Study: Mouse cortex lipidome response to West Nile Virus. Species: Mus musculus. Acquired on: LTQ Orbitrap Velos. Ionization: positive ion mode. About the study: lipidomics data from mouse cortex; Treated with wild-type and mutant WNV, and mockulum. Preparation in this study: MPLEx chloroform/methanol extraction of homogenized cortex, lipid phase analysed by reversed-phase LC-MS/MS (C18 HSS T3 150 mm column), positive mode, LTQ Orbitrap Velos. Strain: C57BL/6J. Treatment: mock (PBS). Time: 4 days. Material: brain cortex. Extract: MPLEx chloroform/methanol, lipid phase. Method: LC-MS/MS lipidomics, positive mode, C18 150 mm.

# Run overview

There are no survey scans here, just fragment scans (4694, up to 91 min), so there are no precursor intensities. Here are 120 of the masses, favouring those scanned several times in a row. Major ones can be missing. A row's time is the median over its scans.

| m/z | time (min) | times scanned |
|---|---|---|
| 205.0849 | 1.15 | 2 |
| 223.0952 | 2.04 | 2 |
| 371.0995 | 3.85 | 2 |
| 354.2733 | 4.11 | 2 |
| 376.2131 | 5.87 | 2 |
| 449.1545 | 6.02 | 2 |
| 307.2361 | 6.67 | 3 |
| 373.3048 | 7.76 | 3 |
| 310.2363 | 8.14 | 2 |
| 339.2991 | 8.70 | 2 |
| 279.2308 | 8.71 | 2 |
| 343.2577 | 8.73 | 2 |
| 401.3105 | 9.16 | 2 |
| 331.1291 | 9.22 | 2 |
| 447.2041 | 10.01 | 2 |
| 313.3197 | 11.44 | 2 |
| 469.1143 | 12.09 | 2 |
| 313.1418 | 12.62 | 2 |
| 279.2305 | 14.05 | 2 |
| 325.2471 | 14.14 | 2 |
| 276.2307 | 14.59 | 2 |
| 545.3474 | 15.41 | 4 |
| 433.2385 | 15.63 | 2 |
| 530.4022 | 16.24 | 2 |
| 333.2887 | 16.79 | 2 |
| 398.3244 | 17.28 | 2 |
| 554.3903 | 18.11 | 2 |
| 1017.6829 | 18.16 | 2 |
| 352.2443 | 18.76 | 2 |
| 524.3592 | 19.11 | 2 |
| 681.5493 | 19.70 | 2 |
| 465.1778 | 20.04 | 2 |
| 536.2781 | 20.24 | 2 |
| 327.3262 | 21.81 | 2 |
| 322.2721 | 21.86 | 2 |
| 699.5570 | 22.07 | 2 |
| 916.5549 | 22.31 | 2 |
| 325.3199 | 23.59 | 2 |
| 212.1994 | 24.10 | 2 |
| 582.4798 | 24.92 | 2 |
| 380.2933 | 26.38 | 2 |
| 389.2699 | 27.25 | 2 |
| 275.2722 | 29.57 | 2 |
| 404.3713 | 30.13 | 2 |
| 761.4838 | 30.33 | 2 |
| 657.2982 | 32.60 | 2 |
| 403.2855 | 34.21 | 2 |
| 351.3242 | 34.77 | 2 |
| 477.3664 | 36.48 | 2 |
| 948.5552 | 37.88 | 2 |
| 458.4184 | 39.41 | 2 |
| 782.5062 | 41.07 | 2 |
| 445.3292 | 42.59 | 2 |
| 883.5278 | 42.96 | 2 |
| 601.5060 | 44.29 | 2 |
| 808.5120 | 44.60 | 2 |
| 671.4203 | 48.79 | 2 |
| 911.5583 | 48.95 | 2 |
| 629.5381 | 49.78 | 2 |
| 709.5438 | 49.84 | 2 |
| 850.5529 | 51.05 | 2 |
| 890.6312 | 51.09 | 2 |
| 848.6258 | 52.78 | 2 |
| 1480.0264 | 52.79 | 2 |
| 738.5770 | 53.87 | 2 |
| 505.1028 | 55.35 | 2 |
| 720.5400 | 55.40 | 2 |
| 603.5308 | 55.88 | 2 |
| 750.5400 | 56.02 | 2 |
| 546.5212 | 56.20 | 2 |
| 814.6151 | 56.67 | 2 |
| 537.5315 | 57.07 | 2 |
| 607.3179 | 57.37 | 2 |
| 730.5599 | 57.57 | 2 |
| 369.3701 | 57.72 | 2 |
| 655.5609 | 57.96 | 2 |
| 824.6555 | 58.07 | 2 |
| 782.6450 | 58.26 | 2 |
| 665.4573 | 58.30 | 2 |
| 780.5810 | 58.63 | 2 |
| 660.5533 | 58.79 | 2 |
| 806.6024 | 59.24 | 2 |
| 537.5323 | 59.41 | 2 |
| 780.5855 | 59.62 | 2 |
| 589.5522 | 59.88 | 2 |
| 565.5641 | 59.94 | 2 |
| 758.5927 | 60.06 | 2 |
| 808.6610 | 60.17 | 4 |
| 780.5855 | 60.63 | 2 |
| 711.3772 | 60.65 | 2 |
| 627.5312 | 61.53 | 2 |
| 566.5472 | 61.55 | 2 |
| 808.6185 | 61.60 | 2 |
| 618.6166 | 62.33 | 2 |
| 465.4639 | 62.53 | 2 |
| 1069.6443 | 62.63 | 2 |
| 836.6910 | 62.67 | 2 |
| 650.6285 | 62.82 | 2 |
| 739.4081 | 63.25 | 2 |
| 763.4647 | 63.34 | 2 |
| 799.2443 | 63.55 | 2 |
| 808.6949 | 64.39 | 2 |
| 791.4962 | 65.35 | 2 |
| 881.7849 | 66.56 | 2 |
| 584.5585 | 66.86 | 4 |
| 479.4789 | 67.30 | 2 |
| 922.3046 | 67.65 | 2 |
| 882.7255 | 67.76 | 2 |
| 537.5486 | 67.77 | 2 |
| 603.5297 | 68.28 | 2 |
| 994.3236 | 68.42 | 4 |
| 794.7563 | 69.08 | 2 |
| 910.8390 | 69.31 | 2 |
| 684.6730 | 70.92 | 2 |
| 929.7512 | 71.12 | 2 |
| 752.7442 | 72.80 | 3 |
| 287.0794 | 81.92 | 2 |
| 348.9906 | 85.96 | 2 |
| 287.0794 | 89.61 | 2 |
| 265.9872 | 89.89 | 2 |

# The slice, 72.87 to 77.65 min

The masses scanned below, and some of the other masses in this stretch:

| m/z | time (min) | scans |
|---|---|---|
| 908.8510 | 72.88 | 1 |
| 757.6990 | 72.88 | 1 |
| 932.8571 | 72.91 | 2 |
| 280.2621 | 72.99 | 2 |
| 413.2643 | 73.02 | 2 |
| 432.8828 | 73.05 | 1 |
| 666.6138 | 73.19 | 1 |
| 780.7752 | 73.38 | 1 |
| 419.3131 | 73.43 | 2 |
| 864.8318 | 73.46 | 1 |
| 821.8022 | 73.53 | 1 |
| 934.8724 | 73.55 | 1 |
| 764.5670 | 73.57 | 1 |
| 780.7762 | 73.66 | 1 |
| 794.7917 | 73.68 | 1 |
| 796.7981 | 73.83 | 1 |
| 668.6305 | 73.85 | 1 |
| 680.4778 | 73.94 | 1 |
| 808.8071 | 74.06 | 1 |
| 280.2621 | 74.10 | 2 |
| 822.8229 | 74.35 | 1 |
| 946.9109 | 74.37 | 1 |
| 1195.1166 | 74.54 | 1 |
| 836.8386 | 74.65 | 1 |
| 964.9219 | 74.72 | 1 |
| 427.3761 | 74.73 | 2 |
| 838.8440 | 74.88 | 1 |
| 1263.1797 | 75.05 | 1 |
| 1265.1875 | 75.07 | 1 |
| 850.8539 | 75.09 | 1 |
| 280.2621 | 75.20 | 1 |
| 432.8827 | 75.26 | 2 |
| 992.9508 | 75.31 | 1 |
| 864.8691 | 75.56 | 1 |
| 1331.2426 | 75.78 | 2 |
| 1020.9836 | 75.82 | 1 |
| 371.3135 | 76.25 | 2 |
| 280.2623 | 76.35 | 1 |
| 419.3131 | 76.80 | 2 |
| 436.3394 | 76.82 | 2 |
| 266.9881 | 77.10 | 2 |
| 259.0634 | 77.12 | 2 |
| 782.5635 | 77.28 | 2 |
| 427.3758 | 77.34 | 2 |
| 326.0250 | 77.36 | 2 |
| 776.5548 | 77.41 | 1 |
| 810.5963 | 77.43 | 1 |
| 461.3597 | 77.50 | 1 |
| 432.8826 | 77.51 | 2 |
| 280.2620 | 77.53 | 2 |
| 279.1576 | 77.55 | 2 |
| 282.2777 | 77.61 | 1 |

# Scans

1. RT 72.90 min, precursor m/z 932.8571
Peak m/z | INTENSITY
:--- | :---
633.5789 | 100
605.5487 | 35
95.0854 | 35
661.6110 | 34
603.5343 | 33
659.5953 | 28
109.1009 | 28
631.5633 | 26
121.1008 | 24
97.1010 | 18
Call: Level 3: TG 56:2 | C59H110O6 | [M+NH4]+.
Annotated peaks: 661.6110 = C43H81O4+ | 659.5953 = C43H79O4+ | 633.5789 = C41H77O4+ | 631.5633 = C41H75O4+ | 605.5487 = C39H73O4+ | 603.5343 = C39H71O4+ | 121.1008 = C9H13+ | 109.1009 = C8H13+ | 97.1010 = C7H13+ | 95.0854 = C7H11+

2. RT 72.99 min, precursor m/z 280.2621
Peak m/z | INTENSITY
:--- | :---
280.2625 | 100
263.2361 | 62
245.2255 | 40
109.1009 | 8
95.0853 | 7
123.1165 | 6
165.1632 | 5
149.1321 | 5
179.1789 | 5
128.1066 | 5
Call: Ion formula C18H34NO+; adduct and structure open. Estimated probability 1.00. Likely class: Fatty Acyls.
Annotated peaks: 280.2625 = C18H34NO+ (precursor) | 263.2361 = C18H31O+ loss of NH3 | 245.2255 = C18H29+ loss of H2O + NH3 | 179.1789 = C13H23+ | 165.1632 = C12H21+ | 149.1321 = C11H17+ | 128.1066 = C7H14NO+ | 123.1165 = C9H15+ | 109.1009 = C8H13+ | 95.0853 = C7H11+

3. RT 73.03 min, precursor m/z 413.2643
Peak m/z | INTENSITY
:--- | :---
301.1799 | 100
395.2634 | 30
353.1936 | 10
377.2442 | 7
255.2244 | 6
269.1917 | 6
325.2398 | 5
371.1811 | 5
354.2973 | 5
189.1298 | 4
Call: Best ion formula, uncertain: C24H38NaO4+. Estimated probability 0.55. Likely class: Phenol esters.
Annotated peaks: 301.1799 = C19H25O3+

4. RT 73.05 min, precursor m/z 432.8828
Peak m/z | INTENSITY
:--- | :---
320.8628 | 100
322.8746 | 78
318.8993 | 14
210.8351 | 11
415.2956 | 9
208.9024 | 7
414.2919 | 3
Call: Reads as inorganic or metal-containing ion. This scan alone may not settle the call. Estimated probability 0.78.

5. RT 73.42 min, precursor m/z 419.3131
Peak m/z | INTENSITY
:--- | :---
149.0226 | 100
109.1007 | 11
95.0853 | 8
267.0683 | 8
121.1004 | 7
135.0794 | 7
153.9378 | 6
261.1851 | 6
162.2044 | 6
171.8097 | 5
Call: C26H43O4+; most likely C26H42O4 as [M+H]+. No structure assigned. Estimated probability 0.95. Likely class: Benzene and substituted derivatives.
Structure candidates for C26H42O4 [M+H]+, most likely first: 0.15 Diisononyl phthalate, CC(C)CCCCCCOC(=O)c1ccccc1C(=O)OCCCCCCC(C)C | 0.03 Octyl decyl phthalate, CCCCCCCCCCOC(=O)c1ccccc1C(=O)OCCCCCCCC | 0.82 not listed
Annotated peaks: 261.1851 = C17H25O2+ | 149.0226 = C8H5O3+ | 135.0794 = C9H11O+ | 121.1004 = C9H13+ | 109.1007 = C8H13+ | 95.0853 = C7H11+

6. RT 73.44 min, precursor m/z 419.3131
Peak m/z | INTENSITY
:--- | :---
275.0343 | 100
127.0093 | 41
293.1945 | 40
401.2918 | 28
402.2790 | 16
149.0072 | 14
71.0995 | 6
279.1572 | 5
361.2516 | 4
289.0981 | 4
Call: Ion formula C26H43O4+; adduct and structure open. This scan alone may not settle the call. Much of the strong signal is not assigned to this ion.

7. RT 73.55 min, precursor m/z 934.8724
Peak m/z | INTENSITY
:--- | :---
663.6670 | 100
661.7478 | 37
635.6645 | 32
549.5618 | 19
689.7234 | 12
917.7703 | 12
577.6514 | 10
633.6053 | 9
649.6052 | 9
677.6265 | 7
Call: Best ion formula, uncertain: C59H116NO6+.

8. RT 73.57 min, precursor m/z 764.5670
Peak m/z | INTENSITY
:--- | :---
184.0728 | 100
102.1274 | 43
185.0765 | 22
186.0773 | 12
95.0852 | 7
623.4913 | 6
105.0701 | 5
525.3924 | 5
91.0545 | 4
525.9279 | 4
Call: By mass alone: 105.0701 C8H9+, 102.1274 C6H16N+, 95.0852 C7H11+.

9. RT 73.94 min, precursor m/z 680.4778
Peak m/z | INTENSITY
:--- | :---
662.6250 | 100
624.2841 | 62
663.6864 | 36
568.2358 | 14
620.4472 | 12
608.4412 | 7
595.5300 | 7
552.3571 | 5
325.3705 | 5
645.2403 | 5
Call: Best ion formula, uncertain: C42H67NO4P+. This ion alone may not settle the call. Much of the strong signal is not assigned to this ion.

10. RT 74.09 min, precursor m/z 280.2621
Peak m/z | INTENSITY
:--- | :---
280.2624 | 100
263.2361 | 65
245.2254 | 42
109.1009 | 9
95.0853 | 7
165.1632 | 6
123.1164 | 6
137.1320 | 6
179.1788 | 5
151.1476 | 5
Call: Ion formula C18H34NO+; adduct and structure open. Estimated probability 1.00. Likely class: Fatty Acyls.
Annotated peaks: 280.2624 = C18H34NO+ (precursor) | 263.2361 = C18H31O+ loss of NH3 | 245.2254 = C18H29+ loss of H2O + NH3 | 179.1788 = C13H23+ | 165.1632 = C12H21+ | 151.1476 = C11H19+ | 137.1320 = C10H17+ | 123.1164 = C9H15+ | 109.1009 = C8H13+ | 95.0853 = C7H11+

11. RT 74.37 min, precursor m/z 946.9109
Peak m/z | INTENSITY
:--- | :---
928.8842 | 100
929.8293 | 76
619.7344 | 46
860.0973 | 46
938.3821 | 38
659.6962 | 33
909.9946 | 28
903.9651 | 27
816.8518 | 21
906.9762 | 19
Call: Best ion formula, uncertain: C61H120NO5+. This scan alone may not settle the call.

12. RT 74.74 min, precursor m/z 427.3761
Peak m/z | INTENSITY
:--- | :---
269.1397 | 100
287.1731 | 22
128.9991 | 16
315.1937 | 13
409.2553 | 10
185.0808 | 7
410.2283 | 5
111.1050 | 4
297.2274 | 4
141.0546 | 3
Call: Ion formula C26H51O4+; adduct and structure open. This scan alone may not settle the call. Much of the strong signal is not assigned to this ion.

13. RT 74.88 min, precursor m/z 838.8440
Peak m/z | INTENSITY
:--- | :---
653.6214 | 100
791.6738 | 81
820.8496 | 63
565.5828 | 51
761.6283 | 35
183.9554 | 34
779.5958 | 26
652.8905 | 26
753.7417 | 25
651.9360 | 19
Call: Best ion formula, uncertain: C54H110NO4+. The selected precursor is its M+2 isotope peak.

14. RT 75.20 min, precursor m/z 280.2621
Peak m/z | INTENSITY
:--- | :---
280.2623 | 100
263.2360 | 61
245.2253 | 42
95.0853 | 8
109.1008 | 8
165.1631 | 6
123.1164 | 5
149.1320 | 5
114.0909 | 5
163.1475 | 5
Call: Ion formula C18H34NO+; adduct and structure open. Estimated probability 1.00. Likely class: Fatty Acyls.
Annotated peaks: 280.2623 = C18H34NO+ (precursor) | 263.2360 = C18H31O+ loss of NH3 | 245.2253 = C18H29+ loss of H2O + NH3 | 165.1631 = C12H21+ | 163.1475 = C12H19+ | 149.1320 = C11H17+ | 123.1164 = C9H15+ | 114.0909 = C6H12NO+ | 109.1008 = C8H13+ | 95.0853 = C7H11+

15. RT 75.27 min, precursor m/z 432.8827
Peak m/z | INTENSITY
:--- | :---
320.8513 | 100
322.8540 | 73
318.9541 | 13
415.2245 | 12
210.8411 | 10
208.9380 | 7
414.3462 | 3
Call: Reads as inorganic or metal-containing ion. Estimated probability 0.80.

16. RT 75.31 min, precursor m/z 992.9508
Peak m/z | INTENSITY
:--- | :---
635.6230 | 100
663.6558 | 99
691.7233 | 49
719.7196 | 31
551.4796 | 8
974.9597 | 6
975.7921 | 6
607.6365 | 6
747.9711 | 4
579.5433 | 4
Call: Best ion formula, uncertain: C63H126NO6+.

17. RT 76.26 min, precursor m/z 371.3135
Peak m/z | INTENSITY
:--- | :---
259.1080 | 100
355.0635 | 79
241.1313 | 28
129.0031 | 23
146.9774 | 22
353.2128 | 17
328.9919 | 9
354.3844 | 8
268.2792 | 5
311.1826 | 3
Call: Ion formula C22H43O4+; adduct and structure open. This scan alone may not settle the call. Much of the strong signal is not assigned to this ion.

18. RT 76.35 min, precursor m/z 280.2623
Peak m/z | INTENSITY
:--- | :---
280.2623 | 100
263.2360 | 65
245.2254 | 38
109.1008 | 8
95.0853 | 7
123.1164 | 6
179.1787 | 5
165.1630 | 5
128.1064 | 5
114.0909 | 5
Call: Ion formula C18H34NO+; adduct and structure open. Estimated probability 1.00. Likely class: Fatty Acyls.
Annotated peaks: 280.2623 = C18H34NO+ (precursor) | 263.2360 = C18H31O+ loss of NH3 | 245.2254 = C18H29+ loss of H2O + NH3 | 179.1787 = C13H23+ | 165.1630 = C12H21+ | 128.1064 = C7H14NO+ | 123.1164 = C9H15+ | 114.0909 = C6H12NO+ | 109.1008 = C8H13+ | 95.0853 = C7H11+

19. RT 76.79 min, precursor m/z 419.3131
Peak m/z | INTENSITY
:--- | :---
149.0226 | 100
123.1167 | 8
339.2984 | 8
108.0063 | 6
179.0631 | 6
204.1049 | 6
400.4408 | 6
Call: C26H43O4+; most likely C26H42O4 as [M+H]+. No structure assigned. Estimated probability 0.70.
Structure candidates for C26H42O4 [M+H]+, most likely first: 0.26 Diisononyl phthalate, CC(C)CCCCCCOC(=O)c1ccccc1C(=O)OCCCCCCC(C)C | 0.06 Octyl decyl phthalate, CCCCCCCCCCOC(=O)c1ccccc1C(=O)OCCCCCCCC | 0.04 Dinonyl phthalate, CCCCCCCCCOC(=O)c1ccccc1C(=O)OCCCCCCCCC | 0.03 Di(2-nonyl) phthalate, CCCCCCCC(C)OC(=O)c1ccccc1C(=O)OC(C)CCCCCCC | 0.61 not listed
Annotated peaks: 149.0226 = C8H5O3+ | 123.1167 = C9H15+

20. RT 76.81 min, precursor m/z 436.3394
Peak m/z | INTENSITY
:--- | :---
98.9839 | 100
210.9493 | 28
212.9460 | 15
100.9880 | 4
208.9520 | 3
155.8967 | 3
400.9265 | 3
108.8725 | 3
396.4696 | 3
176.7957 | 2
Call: Best ion formula, uncertain: C26H46NO4+. This scan alone may not settle the call. Much of the strong signal is not assigned to this ion.

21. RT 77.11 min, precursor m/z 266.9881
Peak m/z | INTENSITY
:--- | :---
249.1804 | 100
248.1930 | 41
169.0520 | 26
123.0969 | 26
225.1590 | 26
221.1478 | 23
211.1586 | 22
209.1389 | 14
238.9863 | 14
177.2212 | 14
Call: Reads as inorganic or metal-containing ion. This scan alone may not settle the call. Estimated probability 0.78.

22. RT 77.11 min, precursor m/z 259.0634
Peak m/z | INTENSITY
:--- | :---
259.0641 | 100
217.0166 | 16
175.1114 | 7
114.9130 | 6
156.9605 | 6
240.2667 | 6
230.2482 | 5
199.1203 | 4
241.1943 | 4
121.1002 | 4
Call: Mass differences fit C3H6 to 217.0166. By mass alone: 121.1002 C9H13+.

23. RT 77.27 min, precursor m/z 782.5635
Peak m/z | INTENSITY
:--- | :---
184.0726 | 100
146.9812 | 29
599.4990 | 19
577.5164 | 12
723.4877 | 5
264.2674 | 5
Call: Ion formula C42H82NNaO8P+; adduct and structure open. Estimated probability 0.97.
Annotated peaks: 264.2674 = C18H34N+ | 146.9812 = C2H5NaO4P+

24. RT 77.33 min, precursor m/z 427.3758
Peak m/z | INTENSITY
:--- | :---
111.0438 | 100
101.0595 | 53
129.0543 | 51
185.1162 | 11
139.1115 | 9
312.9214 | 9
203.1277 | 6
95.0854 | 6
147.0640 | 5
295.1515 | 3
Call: C26H51O4+; most likely C26H50O4 as [M+H]+. No structure assigned. Estimated probability 0.97. Likely class: Fatty Acyls.
Structure candidates for C26H50O4 [M+H]+, most likely first: 0.21 bis(8-methylnonyl) hexanedioate, CC(C)CCCCCCCOC(=O)CCCCC(=O)OCCCCCCCC(C)C | 0.08 didecyl hexanedioate, CCCCCCCCCCOC(=O)CCCCC(=O)OCCCCCCCCCC | 0.03 bis(5-methyl-2-propan-2-ylhexyl) hexanedioate, CC(C)CCC(COC(=O)CCCCC(=O)OCC(CCC(C)C)C(C)C)C(C)C | 0.68 not listed
Annotated peaks: 203.1277 = C10H19O4+ | 185.1162 = C10H17O3+ | 147.0640 = C6H11O4+ | 139.1115 = C9H15O+ | 129.0543 = C6H9O3+ | 111.0438 = C6H7O2+ | 101.0595 = C5H9O2+ | 95.0854 = C7H11+

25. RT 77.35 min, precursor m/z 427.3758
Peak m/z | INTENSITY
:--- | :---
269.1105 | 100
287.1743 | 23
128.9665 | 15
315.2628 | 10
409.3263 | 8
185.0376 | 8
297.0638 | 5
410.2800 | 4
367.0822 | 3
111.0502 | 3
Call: Ion formula C26H51O4+; adduct and structure open. This scan alone may not settle the call. Much of the strong signal is not assigned to this ion.

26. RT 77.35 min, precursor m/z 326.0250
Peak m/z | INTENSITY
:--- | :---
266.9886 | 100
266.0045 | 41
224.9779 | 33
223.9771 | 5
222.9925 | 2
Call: Formula candidates: C12H12N3O4S2+ 0.80. The first would be C12H11N3O4S2 as [M+H]+. Assuming C12H12N3O4S2+: fragment formulas: 266.9886 C10H7N2O3S2+, 266.0045 C10H8N3O2S2+, 224.9779 C8H5N2O2S2+. Mass differences fit C2H4O2 to 266.0045.

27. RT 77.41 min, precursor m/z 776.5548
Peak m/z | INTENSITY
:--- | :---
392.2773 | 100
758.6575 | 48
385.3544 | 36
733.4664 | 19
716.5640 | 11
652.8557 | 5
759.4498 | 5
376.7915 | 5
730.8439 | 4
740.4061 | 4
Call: Tentatively the lipid PE 40:5 (C45H80NO8P, [M+H-H2O]+). Estimated probability 0.58.
Annotated peaks: 392.2773 = C23H38NO4+

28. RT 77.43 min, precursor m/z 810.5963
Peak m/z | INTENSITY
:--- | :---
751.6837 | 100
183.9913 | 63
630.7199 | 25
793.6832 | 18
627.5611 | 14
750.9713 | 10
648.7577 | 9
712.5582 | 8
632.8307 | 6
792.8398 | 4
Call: Best ion formula, uncertain: C46H85NO8P+. Much of the strong signal is not assigned to this ion.

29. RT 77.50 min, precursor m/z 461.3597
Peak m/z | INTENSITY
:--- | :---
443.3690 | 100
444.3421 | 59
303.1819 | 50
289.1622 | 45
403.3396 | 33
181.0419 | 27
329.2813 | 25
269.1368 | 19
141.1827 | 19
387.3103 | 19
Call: Best ion formula, uncertain: C29H49O4+. This scan alone may not settle the call. Much of the strong signal is not assigned to this ion.

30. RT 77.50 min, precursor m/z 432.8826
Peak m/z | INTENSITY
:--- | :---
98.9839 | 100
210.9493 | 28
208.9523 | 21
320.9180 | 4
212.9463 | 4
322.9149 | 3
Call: Reads as inorganic or metal-containing ion. Estimated probability 0.80.

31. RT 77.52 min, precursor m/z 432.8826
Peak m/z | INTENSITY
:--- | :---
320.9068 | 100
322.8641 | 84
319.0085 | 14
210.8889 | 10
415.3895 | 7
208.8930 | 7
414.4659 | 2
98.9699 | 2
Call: Reads as inorganic or metal-containing ion. This scan alone may not settle the call. Estimated probability 0.78.

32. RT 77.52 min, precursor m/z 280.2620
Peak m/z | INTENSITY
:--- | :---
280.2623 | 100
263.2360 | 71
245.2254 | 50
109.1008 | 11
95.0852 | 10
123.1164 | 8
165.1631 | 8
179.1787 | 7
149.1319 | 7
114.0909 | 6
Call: Ion formula C18H34NO+; adduct and structure open. Estimated probability 1.00. Likely class: Fatty Acyls.
Annotated peaks: 280.2623 = C18H34NO+ (precursor) | 263.2360 = C18H31O+ loss of NH3 | 245.2254 = C18H29+ loss of H2O + NH3 | 179.1787 = C13H23+ | 165.1631 = C12H21+ | 149.1319 = C11H17+ | 123.1164 = C9H15+ | 114.0909 = C6H12NO+ | 109.1008 = C8H13+ | 95.0852 = C7H11+

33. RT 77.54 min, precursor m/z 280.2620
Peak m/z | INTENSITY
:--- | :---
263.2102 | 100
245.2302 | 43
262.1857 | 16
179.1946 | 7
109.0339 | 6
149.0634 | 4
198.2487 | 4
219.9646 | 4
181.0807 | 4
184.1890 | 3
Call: Best ion formula, uncertain: C18H34NO+. Much of the strong signal is not assigned to this ion.

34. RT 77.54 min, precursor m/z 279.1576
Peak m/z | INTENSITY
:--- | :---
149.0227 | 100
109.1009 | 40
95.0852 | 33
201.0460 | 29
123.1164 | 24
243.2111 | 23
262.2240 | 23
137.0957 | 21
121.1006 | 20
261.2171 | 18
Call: C16H23O4+; most likely C16H22O4 as [M+H]+. No structure assigned. Estimated probability 0.95.
Annotated peaks: 149.0227 = C8H5O3+ | 137.0957 = C9H13O+ | 123.1164 = C9H15+ | 121.1006 = C9H13+ | 109.1009 = C8H13+ | 95.0852 = C7H11+

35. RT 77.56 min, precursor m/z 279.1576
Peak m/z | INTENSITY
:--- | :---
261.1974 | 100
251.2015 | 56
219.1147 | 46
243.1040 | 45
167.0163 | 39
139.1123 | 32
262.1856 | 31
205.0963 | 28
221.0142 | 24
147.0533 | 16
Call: Ion formula C16H23O4+; adduct and structure open. This scan alone may not settle the call. Much of the strong signal is not assigned to this ion.

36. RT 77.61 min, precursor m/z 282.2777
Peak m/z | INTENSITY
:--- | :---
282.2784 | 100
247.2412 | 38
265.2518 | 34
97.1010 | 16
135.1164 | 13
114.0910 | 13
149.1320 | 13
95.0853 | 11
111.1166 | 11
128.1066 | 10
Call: Tentatively the lipid FA 18:1 amide (C18H35NO, [M+H]+). Estimated probability 0.50.
Annotated peaks: 282.2784 = C18H36NO+ (precursor) | 265.2518 = C18H33O+ loss of NH3 | 247.2412 = C18H31+ loss of H2O + NH3 | 149.1320 = C11H17+ | 135.1164 = C10H15+ | 128.1066 = C7H14NO+ | 114.0910 = C6H12NO+ | 111.1166 = C8H15+ | 97.1010 = C7H13+ | 95.0853 = C7H11+

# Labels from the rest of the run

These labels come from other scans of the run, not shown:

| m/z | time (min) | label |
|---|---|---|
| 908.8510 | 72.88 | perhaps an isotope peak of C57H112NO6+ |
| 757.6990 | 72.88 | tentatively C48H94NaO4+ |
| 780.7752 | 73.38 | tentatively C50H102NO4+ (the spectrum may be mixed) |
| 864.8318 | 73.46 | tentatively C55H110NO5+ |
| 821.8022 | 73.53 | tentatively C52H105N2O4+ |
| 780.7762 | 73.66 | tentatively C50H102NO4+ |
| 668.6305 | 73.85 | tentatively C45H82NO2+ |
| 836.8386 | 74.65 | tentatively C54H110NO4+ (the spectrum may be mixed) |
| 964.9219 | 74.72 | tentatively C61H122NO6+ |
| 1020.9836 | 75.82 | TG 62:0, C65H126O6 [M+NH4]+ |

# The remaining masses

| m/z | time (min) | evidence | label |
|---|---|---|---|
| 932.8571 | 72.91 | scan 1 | TG 56:2, C59H110O6 [M+NH4]+ |
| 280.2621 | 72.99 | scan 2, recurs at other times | C18H34NO+ (perhaps background, or a peak's tail) |
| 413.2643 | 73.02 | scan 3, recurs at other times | tentatively C24H38NaO4+ (perhaps background, or a peak's tail) |
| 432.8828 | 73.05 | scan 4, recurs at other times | probably an inorganic or metal-containing ion (perhaps background, or a peak's tail) |
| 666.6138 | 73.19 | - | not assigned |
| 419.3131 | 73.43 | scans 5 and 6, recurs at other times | probably C26H42O4 [M+H]+ (perhaps background, or a peak's tail) |
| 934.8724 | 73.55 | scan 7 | tentatively C59H116NO6+ |
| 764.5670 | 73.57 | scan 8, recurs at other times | not assigned (perhaps background, or a peak's tail) |
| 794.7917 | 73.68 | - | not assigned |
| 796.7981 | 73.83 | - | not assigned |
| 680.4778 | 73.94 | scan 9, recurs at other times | tentatively C42H67NO4P+ (the spectrum may be mixed) (perhaps background, or a peak's tail) |
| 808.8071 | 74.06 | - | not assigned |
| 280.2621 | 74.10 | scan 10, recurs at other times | C18H34NO+ (perhaps background, or a peak's tail) |
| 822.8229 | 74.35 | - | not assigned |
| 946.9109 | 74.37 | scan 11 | tentatively C61H120NO5+ |
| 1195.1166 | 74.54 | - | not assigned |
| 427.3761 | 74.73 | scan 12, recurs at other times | probably C26H51O4+ (the spectrum may be mixed) (perhaps background, or a peak's tail) |
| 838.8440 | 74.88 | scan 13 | perhaps an isotope peak of C54H110NO4+ |
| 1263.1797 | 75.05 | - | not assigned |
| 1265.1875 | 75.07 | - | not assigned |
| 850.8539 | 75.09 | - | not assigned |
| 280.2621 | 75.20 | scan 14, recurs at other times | C18H34NO+ (perhaps background, or a peak's tail) |
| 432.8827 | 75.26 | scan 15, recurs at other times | probably an inorganic or metal-containing ion (perhaps background, or a peak's tail) |
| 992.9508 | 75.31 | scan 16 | tentatively C63H126NO6+ |
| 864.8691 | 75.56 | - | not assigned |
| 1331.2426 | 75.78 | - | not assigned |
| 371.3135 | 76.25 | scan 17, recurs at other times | probably C22H43O4+ (the spectrum may be mixed) (perhaps background, or a peak's tail) |
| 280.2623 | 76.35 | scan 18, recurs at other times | C18H34NO+ (perhaps background, or a peak's tail) |
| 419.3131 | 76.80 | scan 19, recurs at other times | probably C26H42O4 [M+H]+ (perhaps background, or a peak's tail) |
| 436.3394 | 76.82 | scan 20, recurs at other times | tentatively C26H46NO4+ (the spectrum may be mixed) (perhaps background, or a peak's tail) |
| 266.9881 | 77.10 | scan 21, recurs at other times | probably an inorganic or metal-containing ion (perhaps background, or a peak's tail) |
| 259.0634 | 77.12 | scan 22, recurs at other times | not assigned (perhaps background, or a peak's tail) |
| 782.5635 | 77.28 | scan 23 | C42H82NNaO8P+ |
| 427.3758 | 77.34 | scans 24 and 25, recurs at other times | probably C26H50O4 [M+H]+ (perhaps background, or a peak's tail) |
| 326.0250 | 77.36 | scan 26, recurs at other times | not assigned (perhaps background, or a peak's tail) |
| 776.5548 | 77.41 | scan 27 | tentatively PE 40:5, C45H80NO8P [M+H-H2O]+ |
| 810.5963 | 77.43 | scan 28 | tentatively C46H85NO8P+ (the spectrum may be mixed) |
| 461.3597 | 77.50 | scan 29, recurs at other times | tentatively C29H49O4+ (the spectrum may be mixed) (perhaps background, or a peak's tail) |
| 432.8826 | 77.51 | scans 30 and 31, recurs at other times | probably an inorganic or metal-containing ion (perhaps background, or a peak's tail) |
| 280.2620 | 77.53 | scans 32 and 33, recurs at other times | C18H34NO+ (perhaps background, or a peak's tail) |
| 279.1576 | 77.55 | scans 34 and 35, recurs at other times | probably C16H22O4 [M+H]+ (perhaps background, or a peak's tail) |
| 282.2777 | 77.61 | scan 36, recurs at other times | tentatively FA 18:1 amide, C18H35NO [M+H]+, usually a lab contaminant (perhaps background, or a peak's tail) |